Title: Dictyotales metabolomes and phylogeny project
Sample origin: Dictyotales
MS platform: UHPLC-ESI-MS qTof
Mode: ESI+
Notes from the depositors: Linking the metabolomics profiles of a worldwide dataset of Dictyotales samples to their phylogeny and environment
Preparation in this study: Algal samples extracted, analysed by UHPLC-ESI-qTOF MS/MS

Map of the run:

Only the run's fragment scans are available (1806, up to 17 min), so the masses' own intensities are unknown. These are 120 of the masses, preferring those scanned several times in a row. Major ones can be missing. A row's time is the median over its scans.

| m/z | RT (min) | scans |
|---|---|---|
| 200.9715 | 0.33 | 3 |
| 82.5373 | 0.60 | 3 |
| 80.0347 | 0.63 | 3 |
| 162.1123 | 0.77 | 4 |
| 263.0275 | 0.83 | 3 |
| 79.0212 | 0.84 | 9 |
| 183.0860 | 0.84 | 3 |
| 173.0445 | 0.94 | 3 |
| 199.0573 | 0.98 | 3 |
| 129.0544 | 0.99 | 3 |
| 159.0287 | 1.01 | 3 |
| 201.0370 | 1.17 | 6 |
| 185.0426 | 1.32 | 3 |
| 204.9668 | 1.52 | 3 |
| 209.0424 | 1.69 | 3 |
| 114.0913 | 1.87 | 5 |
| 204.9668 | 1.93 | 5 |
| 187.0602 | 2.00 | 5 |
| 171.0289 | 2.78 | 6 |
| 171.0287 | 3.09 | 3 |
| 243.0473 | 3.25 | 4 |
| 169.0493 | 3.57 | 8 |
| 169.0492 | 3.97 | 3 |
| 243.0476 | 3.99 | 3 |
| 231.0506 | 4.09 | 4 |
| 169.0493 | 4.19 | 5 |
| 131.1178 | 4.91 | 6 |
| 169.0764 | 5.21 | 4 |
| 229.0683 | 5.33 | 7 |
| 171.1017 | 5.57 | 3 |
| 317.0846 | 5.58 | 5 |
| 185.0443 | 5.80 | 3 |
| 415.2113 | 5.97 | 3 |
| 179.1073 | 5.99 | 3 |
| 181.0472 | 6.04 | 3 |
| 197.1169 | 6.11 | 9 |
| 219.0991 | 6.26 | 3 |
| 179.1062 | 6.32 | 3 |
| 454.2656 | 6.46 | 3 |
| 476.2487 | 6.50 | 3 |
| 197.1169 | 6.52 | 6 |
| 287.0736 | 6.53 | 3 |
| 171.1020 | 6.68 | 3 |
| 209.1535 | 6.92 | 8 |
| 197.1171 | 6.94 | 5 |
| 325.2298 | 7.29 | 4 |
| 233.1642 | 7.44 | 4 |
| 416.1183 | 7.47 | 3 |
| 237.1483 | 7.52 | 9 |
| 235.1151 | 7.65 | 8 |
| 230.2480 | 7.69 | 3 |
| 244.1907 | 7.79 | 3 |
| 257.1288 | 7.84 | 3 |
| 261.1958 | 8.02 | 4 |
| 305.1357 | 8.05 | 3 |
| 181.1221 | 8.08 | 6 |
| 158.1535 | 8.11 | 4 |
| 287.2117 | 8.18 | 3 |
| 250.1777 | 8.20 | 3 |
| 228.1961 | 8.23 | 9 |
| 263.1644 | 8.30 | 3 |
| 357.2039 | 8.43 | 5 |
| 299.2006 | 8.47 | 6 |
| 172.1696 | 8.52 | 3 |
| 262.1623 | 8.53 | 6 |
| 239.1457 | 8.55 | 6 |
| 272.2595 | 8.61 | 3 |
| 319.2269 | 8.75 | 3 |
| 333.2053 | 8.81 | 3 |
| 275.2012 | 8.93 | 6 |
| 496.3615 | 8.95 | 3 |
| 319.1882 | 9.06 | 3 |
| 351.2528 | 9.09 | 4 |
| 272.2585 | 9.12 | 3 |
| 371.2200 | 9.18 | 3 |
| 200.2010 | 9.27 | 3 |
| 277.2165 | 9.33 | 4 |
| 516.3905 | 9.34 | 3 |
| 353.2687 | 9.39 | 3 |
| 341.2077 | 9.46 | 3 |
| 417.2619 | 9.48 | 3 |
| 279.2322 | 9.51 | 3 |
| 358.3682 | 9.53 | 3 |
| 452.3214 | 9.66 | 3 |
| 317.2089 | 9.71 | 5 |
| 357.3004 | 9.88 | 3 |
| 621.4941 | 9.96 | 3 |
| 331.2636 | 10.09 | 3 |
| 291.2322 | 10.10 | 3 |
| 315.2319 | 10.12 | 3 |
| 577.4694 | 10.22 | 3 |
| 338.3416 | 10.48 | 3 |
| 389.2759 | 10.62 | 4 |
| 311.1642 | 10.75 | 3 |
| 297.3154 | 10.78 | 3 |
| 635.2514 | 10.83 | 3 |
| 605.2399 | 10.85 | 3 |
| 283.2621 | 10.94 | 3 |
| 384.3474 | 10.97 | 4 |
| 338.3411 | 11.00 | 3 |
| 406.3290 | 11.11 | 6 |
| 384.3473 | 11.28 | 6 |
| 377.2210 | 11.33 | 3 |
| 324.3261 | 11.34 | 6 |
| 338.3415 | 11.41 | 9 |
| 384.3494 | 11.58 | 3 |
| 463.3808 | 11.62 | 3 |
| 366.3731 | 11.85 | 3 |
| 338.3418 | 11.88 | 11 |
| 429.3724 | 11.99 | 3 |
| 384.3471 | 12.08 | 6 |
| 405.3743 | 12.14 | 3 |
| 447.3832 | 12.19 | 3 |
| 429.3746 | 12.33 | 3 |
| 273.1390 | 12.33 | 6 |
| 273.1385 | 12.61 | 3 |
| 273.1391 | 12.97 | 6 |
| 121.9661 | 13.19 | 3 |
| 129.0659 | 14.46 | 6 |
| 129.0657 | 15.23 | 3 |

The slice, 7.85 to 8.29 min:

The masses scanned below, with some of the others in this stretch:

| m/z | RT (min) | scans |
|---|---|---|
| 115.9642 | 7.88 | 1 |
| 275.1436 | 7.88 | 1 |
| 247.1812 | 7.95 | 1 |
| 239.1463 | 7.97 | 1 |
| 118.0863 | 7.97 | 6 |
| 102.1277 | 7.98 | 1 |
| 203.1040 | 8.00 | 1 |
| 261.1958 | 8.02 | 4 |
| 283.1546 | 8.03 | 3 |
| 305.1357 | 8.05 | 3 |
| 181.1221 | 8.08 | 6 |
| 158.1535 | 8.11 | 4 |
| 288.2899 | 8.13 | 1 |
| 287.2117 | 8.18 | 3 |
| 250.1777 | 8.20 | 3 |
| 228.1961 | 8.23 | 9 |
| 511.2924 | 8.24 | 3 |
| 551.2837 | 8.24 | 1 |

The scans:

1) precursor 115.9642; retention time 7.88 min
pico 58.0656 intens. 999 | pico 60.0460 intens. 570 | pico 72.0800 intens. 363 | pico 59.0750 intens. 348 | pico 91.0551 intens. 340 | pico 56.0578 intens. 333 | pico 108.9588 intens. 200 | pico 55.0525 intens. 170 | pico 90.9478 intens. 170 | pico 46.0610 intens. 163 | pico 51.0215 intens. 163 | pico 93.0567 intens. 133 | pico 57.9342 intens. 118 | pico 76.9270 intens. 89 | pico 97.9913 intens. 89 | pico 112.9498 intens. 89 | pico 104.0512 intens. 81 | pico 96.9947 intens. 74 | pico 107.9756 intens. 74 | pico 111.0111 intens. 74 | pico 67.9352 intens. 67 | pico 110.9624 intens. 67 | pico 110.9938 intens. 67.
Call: Unknown.

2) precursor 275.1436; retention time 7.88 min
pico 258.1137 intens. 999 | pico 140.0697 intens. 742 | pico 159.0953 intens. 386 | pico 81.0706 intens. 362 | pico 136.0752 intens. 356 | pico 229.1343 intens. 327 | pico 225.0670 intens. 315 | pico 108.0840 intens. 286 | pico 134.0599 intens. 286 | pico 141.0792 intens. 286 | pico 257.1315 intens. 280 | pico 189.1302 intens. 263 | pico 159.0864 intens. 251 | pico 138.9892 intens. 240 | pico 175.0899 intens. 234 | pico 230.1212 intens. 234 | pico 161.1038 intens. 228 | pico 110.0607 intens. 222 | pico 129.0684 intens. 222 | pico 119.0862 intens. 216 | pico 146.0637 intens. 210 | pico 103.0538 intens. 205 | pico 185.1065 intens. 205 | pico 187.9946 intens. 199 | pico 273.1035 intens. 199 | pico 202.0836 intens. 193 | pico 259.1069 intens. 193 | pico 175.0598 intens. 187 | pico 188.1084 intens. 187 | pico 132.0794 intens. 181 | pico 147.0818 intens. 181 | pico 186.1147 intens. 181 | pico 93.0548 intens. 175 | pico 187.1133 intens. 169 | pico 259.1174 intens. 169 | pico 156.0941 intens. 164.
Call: By mass alone: 110.0607 C6H8NO+, 103.0538 C8H7+, 93.0548 C3H9O3+, 81.0706 C6H9+.

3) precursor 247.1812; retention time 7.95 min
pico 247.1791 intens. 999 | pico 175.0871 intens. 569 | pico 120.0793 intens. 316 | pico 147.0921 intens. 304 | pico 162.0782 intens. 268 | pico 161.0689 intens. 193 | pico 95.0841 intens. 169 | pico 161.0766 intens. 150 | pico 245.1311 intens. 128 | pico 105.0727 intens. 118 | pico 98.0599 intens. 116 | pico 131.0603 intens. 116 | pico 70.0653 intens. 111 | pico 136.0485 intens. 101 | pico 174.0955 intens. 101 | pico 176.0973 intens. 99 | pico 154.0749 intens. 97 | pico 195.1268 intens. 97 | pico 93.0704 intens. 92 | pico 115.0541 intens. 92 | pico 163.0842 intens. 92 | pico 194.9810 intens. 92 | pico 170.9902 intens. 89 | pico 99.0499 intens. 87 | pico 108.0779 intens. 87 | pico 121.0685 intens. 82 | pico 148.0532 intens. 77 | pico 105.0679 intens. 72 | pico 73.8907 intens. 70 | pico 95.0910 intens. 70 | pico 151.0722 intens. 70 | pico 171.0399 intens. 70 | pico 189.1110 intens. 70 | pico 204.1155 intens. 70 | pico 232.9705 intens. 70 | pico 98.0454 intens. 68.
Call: By mass alone: 131.0603 C8H7N2+, 115.0541 C9H7+, 93.0704 C7H9+, 70.0653 C4H8N+. Possible markers: 70.0653 (proline immonium).

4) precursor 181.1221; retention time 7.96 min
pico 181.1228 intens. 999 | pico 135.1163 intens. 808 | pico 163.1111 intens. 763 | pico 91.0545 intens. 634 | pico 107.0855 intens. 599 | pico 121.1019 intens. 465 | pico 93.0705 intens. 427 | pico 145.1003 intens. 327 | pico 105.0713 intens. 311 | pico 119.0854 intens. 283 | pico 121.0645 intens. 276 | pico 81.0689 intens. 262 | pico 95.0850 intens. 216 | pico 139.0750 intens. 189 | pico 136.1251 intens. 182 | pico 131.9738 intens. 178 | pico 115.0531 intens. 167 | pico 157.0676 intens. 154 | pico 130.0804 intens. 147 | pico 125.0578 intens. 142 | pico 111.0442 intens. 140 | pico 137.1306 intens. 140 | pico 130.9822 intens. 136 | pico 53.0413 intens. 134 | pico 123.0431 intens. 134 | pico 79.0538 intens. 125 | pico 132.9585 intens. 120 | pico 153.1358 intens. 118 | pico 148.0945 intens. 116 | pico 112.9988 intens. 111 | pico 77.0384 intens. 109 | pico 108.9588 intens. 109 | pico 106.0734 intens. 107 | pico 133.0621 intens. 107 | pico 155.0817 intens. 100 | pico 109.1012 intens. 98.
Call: C11H17O2+; most likely C11H16O2 as [M+H]+. No structure assigned.
Structure candidates for C11H16O2 [M+H]+, most likely first:
- Dihydroactinidiolide, CC1(C)CCCC2(C)OC(=O)C=C12: 14%
- not listed: 86%
Peak formulas, by exact mass:
- m/z 181.1228 C11H17O2+ (precursor)
- m/z 163.1111 C11H15O+ loss of H2O
- m/z 145.1003 C11H13+ loss of 2 H2O
- m/z 139.0750 C8H11O2+ loss of C3H6
- m/z 135.1163 C10H15+ loss of CH2O2
- m/z 123.0431 C7H7O2+ loss of C4H10
- m/z 121.1019 C9H13+ loss of C2H4O2
- m/z 121.0645 C8H9O+ loss of C3H8O
- m/z 119.0854 C9H11+ loss of C2H6O2
- m/z 115.0531 C9H7+
- m/z 111.0442 C6H7O2+ loss of C5H10
- m/z 109.1012 C8H13+ loss of C3H4O2
- m/z 107.0855 C8H11+ loss of C3H6O2
- m/z 95.0850 C7H11+ loss of C4H6O2
- m/z 93.0705 C7H9+ loss of C4H8O2
- m/z 91.0545 C7H7+ loss of C4H10O2
- m/z 81.0689 C6H9+ loss of C5H8O2
- m/z 79.0538 C6H7+ loss of C5H10O2
- m/z 77.0384 C6H5+ loss of C5H12O2

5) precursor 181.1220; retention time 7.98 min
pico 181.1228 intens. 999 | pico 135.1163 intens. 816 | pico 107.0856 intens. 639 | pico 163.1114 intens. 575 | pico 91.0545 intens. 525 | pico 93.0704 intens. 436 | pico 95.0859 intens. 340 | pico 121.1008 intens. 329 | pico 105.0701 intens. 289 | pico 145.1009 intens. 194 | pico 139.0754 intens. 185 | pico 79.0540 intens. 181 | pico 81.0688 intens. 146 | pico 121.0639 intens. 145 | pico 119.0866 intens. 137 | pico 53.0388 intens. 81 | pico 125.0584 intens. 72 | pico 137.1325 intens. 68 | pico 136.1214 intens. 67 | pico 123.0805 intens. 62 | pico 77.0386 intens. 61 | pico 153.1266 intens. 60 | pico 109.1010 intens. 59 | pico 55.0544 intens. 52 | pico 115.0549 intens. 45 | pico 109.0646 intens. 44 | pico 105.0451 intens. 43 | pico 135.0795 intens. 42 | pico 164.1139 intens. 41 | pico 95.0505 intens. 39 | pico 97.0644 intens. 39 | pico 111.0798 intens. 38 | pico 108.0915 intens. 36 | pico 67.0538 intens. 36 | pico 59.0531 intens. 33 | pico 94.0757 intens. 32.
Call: Level 2: Dihydroactinidiolide | C11H16O2 | [M+H]+ | C1=C2C(C)(C)CCCC2(C)OC1=O Regioisomers cannot be ruled out by MS2. Class: Organoheterocyclic compounds > Benzofurans.
Peak formulas, by exact mass:
- m/z 181.1228 C11H17O2+ (precursor)
- m/z 163.1114 C11H15O+ loss of H2O
- m/z 153.1266 C10H17O+ loss of CO
- m/z 145.1009 C11H13+ loss of 2 H2O
- m/z 139.0754 C8H11O2+ loss of C3H6
- m/z 137.1325 C10H17+ loss of CO2
- m/z 135.1163 C10H15+ loss of CH2O2
- m/z 123.0805 C8H11O+ loss of C3H6O
- m/z 121.1008 C9H13+ loss of C2H4O2
- m/z 121.0639 C8H9O+ loss of C3H8O
- m/z 109.1010 C8H13+ loss of C3H4O2
- m/z 109.0646 C7H9O+ loss of C4H8O
- m/z 107.0856 C8H11+ loss of C3H6O2
- m/z 105.0701 C8H9+ loss of C3H8O2
- m/z 97.0644 C6H9O+ loss of C5H8O
- m/z 95.0859 C7H11+ loss of C4H6O2
- m/z 93.0704 C7H9+ loss of C4H8O2
- m/z 91.0545 C7H7+ loss of C4H10O2
- m/z 81.0688 C6H9+ loss of C5H8O2
- m/z 79.0540 C6H7+ loss of C5H10O2
- m/z 77.0386 C6H5+ loss of C5H12O2
- m/z 67.0538 C5H7+ loss of C6H10O2
- m/z 55.0544 C4H7+ loss of C7H10O2
- m/z 53.0388 C4H5+ loss of C7H12O2

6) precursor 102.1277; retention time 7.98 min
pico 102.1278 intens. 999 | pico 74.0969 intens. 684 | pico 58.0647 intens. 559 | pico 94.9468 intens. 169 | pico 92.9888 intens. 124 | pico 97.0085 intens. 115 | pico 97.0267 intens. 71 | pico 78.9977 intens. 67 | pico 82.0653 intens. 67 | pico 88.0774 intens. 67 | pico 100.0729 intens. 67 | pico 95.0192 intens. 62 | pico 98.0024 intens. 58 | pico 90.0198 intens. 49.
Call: C6H16N+; most likely C6H15N as [M+H]+. No structure assigned. Class: Organonitrogen compounds.
Structure candidates for C6H15N [M+H]+, most likely first:
- Triethylamine, CCN(CC)CC: 36%
- hexylamine, CCCCCCN: 23%
- N,N-dimethylbutylamine, CCCCN(C)C: 4%
- not listed: 37%
Peak formulas, by exact mass:
- m/z 102.1278 C6H16N+ (precursor)
- m/z 74.0969 C4H12N+ loss of C2H4
- m/z 58.0647 C3H8N+ loss of C3H8

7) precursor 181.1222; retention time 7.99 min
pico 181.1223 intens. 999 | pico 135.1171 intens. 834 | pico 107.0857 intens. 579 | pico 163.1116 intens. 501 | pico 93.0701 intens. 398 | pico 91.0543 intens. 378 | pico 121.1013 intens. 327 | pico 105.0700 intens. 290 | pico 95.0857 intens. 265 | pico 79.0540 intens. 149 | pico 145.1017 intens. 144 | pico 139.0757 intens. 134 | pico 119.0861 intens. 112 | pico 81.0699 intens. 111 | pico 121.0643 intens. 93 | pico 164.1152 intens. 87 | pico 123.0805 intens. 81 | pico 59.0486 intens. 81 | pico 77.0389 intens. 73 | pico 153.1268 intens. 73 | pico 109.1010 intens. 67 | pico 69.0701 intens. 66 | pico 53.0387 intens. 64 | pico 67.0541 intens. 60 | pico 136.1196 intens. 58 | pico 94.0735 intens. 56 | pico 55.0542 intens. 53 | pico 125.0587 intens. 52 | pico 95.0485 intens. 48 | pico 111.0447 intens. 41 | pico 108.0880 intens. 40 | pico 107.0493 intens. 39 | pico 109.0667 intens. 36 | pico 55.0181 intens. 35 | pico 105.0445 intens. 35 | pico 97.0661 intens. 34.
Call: Neutral formula C11H16O2 ([M+H]+); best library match Dihydroactinidiolide, SMILES C1CCC(C)(C)C2=CC(=O)OC12C. Stereochemistry is not determined. Compound class: Organoheterocyclic compounds > Benzofurans.
Peak formulas, by exact mass:
- m/z 181.1223 C11H17O2+ (precursor)
- m/z 163.1116 C11H15O+ loss of H2O
- m/z 153.1268 C10H17O+ loss of CO
- m/z 145.1017 C11H13+ loss of 2 H2O
- m/z 139.0757 C8H11O2+ loss of C3H6
- m/z 135.1171 C10H15+ loss of CH2O2
- m/z 125.0587 C7H9O2+ loss of C4H8
- m/z 123.0805 C8H11O+ loss of C3H6O
- m/z 121.1013 C9H13+ loss of C2H4O2
- m/z 121.0643 C8H9O+ loss of C3H8O
- m/z 119.0861 C9H11+ loss of C2H6O2
- m/z 111.0447 C6H7O2+ loss of C5H10
- m/z 109.1010 C8H13+ loss of C3H4O2
- m/z 107.0857 C8H11+ loss of C3H6O2
- m/z 107.0493 C7H7O+ loss of C4H10O
- m/z 105.0700 C8H9+ loss of C3H8O2
- m/z 95.0857 C7H11+ loss of C4H6O2
- m/z 95.0485 C6H7O+ loss of C5H10O
- m/z 93.0701 C7H9+ loss of C4H8O2
- m/z 91.0543 C7H7+ loss of C4H10O2
- m/z 81.0699 C6H9+ loss of C5H8O2
- m/z 79.0540 C6H7+ loss of C5H10O2
- m/z 77.0389 C6H5+ loss of C5H12O2
- m/z 69.0701 C5H9+ loss of C6H8O2
- m/z 67.0541 C5H7+ loss of C6H10O2
- m/z 59.0486 C3H7O+ loss of C8H10O
- m/z 55.0542 C4H7+ loss of C7H10O2
- m/z 55.0181 C3H3O+ loss of C8H14O
- m/z 53.0387 C4H5+ loss of C7H12O2

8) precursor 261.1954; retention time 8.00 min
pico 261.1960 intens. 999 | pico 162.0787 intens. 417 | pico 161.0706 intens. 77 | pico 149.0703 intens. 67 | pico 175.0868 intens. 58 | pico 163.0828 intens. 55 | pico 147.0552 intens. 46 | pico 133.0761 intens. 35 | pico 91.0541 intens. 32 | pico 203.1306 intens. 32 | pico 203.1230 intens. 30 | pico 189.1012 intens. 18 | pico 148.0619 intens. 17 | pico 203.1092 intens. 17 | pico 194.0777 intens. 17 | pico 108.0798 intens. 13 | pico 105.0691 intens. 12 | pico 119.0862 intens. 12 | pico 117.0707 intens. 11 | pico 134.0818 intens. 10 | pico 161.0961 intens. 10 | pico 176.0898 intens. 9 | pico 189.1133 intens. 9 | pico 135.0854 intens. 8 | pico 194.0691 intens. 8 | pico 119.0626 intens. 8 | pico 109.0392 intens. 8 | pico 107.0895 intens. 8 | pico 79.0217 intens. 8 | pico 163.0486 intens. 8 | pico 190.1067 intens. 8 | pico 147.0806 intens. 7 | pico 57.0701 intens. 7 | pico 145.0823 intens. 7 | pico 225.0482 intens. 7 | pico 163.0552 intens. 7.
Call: C16H25N2O+; most likely C16H24N2O as [M+H]+. No structure assigned.
Peak formulas, by exact mass:
- m/z 261.1960 C16H25N2O+ (precursor)
- m/z 189.1012 C11H13N2O+ loss of C5H12
- m/z 175.0868 C10H11N2O+ loss of C6H14
- m/z 162.0787 C9H10N2O+•
- m/z 161.0706 C9H9N2O+ loss of C7H16
- m/z 149.0703 C8H9N2O+ loss of C8H16
- m/z 147.0552 C8H7N2O+ loss of C8H18
- m/z 133.0761 C8H9N2+ loss of C8H16O
- m/z 91.0541 C7H7+ loss of C9H18N2O

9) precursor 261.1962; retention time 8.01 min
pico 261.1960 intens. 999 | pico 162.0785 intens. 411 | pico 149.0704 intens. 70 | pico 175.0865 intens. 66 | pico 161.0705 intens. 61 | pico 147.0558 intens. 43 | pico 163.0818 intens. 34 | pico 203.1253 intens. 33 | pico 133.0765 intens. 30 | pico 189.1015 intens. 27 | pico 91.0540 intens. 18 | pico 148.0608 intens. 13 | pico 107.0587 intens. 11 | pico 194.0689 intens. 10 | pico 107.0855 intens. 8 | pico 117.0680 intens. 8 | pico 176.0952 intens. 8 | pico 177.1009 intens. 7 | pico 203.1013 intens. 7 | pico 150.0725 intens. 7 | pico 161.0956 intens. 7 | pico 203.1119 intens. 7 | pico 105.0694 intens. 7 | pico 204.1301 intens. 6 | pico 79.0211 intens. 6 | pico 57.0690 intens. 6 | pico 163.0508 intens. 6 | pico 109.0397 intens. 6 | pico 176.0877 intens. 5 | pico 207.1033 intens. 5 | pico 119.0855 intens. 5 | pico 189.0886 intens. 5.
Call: C16H25N2O+; most likely C16H24N2O as [M+H]+. No structure assigned.
Peak formulas, by exact mass:
- m/z 261.1960 C16H25N2O+ (precursor)
- m/z 189.1015 C11H13N2O+ loss of C5H12
- m/z 175.0865 C10H11N2O+ loss of C6H14
- m/z 162.0785 C9H10N2O+•
- m/z 161.0705 C9H9N2O+ loss of C7H16
- m/z 149.0704 C8H9N2O+ loss of C8H16
- m/z 147.0558 C8H7N2O+ loss of C8H18
- m/z 133.0765 C8H9N2+ loss of C8H16O
- m/z 91.0540 C7H7+ loss of C9H18N2O

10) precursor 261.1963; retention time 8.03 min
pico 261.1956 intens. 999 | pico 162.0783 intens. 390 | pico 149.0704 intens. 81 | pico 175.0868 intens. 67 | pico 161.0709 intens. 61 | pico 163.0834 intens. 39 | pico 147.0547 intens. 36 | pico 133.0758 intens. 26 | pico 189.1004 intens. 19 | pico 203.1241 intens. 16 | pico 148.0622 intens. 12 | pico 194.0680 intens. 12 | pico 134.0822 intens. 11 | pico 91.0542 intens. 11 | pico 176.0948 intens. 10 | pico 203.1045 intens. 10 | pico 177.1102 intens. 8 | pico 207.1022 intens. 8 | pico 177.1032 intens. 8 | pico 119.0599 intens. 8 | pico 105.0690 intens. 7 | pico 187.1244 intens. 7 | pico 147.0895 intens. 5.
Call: C16H25N2O+; most likely C16H24N2O as [M+H]+. No structure assigned.
Peak formulas, by exact mass:
- m/z 261.1956 C16H25N2O+ (precursor)
- m/z 175.0868 C10H11N2O+ loss of C6H14
- m/z 162.0783 C9H10N2O+•
- m/z 161.0709 C9H9N2O+ loss of C7H16
- m/z 149.0704 C8H9N2O+ loss of C8H16
- m/z 147.0547 C8H7N2O+ loss of C8H18
- m/z 133.0758 C8H9N2+ loss of C8H16O

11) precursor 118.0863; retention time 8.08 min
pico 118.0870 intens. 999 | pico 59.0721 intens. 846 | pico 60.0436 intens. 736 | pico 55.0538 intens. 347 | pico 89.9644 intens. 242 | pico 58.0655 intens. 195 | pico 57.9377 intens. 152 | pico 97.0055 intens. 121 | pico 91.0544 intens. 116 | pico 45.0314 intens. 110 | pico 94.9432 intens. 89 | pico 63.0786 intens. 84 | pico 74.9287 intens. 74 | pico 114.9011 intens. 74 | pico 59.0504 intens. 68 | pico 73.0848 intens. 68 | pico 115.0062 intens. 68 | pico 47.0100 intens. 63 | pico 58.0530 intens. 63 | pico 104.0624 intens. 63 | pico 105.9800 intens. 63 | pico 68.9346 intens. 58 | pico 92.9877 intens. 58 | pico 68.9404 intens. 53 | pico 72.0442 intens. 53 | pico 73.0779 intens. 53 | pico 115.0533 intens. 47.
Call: Composition C5H12NO2+; not identified further.
Peak formulas, by exact mass:
- m/z 118.0870 C5H12NO2+ (precursor)
- m/z 72.0442 C3H6NO+ loss of C2H6O
- m/z 60.0436 C2H6NO+ loss of C3H6O
- m/z 58.0655 C3H8N+ loss of C2H4O2
- m/z 55.0538 C4H7+ loss of CH5NO2

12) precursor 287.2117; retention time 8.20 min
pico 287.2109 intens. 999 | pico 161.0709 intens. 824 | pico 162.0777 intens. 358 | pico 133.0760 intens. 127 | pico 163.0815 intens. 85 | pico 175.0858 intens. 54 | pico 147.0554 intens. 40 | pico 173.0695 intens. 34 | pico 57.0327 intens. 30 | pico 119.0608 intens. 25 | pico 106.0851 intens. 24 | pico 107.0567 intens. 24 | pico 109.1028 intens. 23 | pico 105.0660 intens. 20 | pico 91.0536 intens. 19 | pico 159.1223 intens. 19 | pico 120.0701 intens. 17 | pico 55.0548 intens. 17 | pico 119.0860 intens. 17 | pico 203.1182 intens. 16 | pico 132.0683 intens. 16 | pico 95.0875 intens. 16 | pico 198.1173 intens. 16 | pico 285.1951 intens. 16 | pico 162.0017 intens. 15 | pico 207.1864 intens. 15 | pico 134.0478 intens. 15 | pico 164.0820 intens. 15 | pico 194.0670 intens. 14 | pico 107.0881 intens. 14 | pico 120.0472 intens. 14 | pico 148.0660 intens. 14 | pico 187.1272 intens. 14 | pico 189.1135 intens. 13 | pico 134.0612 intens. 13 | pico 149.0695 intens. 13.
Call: Tentative composition C18H27N2O+.
Peak formulas, by exact mass:
- m/z 287.2109 C18H27N2O+ (precursor)
- m/z 175.0858 C10H11N2O+ loss of C8H16
- m/z 162.0777 C9H10N2O+•
- m/z 161.0709 C9H9N2O+ loss of C9H18
- m/z 147.0554 C8H7N2O+ loss of C10H20
- m/z 133.0760 C8H9N2+ loss of C10H18O

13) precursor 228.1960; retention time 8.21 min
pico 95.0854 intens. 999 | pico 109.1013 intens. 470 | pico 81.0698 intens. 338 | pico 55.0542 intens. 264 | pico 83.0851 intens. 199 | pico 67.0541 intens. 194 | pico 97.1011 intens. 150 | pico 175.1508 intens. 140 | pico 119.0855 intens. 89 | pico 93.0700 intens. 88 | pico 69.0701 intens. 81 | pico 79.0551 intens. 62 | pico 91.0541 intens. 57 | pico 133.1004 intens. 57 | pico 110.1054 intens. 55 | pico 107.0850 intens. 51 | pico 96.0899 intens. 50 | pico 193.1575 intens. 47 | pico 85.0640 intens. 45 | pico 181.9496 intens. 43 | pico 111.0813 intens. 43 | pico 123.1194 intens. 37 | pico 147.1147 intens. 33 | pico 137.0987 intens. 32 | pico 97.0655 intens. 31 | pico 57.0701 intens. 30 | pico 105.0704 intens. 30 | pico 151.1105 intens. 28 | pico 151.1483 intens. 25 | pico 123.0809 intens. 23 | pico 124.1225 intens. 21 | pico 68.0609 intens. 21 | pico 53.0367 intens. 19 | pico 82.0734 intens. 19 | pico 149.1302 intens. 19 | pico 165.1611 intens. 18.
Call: Composition C13H26NO2+; not identified further. Class: Fatty Acyls.
Peak formulas, by exact mass:
- m/z 193.1575 C13H21O+ loss of H2O + NH3
- m/z 133.1004 C10H13+
- m/z 119.0855 C9H11+
- m/z 111.0813 C7H11O+ loss of C6H15NO
- m/z 109.1013 C8H13+ loss of C5H13NO2
- m/z 107.0850 C8H11+
- m/z 97.1011 C7H13+ loss of C6H13NO2
- m/z 95.0854 C7H11+ loss of C6H15NO2
- m/z 93.0700 C7H9+
- m/z 91.0541 C7H7+
- m/z 85.0640 C5H9O+ loss of C8H17NO
- m/z 83.0851 C6H11+ loss of C7H15NO2
- m/z 81.0698 C6H9+ loss of C7H17NO2
- m/z 79.0551 C6H7+
- m/z 69.0701 C5H9+ loss of C8H17NO2
- m/z 67.0541 C5H7+ loss of C8H19NO2
- m/z 55.0542 C4H7+ loss of C9H19NO2

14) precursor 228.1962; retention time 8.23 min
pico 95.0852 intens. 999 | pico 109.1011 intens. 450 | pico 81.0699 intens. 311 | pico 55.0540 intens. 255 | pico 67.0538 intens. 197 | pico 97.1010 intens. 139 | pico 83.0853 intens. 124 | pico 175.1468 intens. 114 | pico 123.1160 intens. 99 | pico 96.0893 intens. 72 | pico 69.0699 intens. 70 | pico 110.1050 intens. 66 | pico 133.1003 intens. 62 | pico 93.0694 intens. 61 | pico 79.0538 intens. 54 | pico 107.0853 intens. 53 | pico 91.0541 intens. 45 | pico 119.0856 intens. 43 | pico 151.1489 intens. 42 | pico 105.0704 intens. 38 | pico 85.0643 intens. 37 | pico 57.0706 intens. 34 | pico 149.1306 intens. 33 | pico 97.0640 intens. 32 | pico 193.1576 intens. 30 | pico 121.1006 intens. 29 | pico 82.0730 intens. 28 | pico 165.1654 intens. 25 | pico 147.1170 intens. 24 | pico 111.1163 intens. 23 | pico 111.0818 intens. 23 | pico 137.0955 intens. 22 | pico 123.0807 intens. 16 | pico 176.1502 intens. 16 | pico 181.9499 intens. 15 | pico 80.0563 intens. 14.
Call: Composition C13H26NO2+; not identified further. Class: Fatty Acyls.
Peak formulas, by exact mass:
- m/z 151.1489 C11H19+ loss of C2H7NO2
- m/z 133.1003 C10H13+
- m/z 123.1160 C9H15+ loss of C4H11NO2
- m/z 119.0856 C9H11+
- m/z 109.1011 C8H13+ loss of C5H13NO2
- m/z 107.0853 C8H11+
- m/z 97.1010 C7H13+ loss of C6H13NO2
- m/z 95.0852 C7H11+ loss of C6H15NO2
- m/z 93.0694 C7H9+
- m/z 91.0541 C7H7+
- m/z 83.0853 C6H11+ loss of C7H15NO2
- m/z 81.0699 C6H9+ loss of C7H17NO2
- m/z 79.0538 C6H7+
- m/z 69.0699 C5H9+ loss of C8H17NO2
- m/z 67.0538 C5H7+ loss of C8H19NO2
- m/z 55.0540 C4H7+ loss of C9H19NO2

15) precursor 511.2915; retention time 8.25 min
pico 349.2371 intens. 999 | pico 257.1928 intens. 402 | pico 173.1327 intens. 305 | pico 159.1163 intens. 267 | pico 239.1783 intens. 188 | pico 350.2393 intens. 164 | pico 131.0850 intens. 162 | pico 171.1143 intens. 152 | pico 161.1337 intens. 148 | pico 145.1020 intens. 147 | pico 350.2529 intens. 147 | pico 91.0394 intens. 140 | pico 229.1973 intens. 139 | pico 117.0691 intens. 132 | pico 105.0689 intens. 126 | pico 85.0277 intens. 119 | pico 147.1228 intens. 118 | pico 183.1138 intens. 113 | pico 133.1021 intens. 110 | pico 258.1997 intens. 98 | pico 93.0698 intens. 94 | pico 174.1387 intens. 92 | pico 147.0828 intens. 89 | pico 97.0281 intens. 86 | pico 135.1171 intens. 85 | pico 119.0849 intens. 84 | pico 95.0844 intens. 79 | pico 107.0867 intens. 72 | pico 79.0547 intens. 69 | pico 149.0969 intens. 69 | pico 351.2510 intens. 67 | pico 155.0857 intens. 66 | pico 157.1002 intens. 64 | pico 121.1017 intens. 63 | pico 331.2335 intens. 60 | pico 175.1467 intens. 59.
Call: A weak lead: MGMG 18:5, C27H42O9, [M+H]+.
Peak formulas, by exact mass:
- m/z 351.2510 C21H35O4+ loss of C6H8O5
- m/z 349.2371 C21H33O4+ loss of C6H10O5
- m/z 239.1783 C18H23+
- m/z 173.1327 C13H17+
- m/z 159.1163 C12H15+
- m/z 157.1002 C12H13+
- m/z 155.0857 C12H11+
- m/z 149.0969 C10H13O+
- m/z 145.1020 C11H13+
- m/z 135.1171 C10H15+
- m/z 133.1021 C10H13+
- m/z 131.0850 C10H11+
- m/z 121.1017 C9H13+
- m/z 119.0849 C9H11+
- m/z 117.0691 C9H9+
- m/z 105.0689 C8H9+
- m/z 97.0281 C5H5O2+
- m/z 95.0844 C7H11+
- m/z 93.0698 C7H9+
- m/z 91.0394 C3H7O3+
- m/z 85.0277 C4H5O2+
- m/z 79.0547 C6H7+

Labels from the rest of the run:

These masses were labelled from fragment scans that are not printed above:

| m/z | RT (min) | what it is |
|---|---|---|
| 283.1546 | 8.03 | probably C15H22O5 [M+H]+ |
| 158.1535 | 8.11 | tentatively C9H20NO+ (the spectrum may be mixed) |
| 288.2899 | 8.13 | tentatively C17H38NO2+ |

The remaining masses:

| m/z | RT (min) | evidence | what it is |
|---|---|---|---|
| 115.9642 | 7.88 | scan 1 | unassigned |
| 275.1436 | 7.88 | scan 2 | unassigned |
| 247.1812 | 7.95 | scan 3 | unassigned |
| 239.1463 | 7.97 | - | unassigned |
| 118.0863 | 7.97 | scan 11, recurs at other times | C5H12NO2+ (perhaps background, or a peak's tail) |
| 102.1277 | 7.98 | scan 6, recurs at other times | probably C6H15N [M+H]+ (perhaps background, or a peak's tail) |
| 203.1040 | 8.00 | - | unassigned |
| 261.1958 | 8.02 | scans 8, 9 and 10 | probably C16H24N2O [M+H]+ |
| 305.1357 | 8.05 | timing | probably [M+Na]+ of the molecule that gives 283.1546 (C15H22O5) |
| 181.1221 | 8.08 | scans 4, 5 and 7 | putatively Dihydroactinidiolide, C11H16O2 [M+H]+ |
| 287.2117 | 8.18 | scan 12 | tentatively C18H27N2O+ |
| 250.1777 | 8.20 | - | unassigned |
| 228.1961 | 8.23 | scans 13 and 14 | C13H26NO2+ |
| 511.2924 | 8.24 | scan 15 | tentatively MGMG 18:5, C27H42O9 [M+H]+ |
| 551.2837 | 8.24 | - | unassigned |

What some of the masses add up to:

- At 8.03 min, 2 masses probably come from one molecule, C15H22O5: 283.1546 [M+H]+ and 305.1357 [M+Na]+.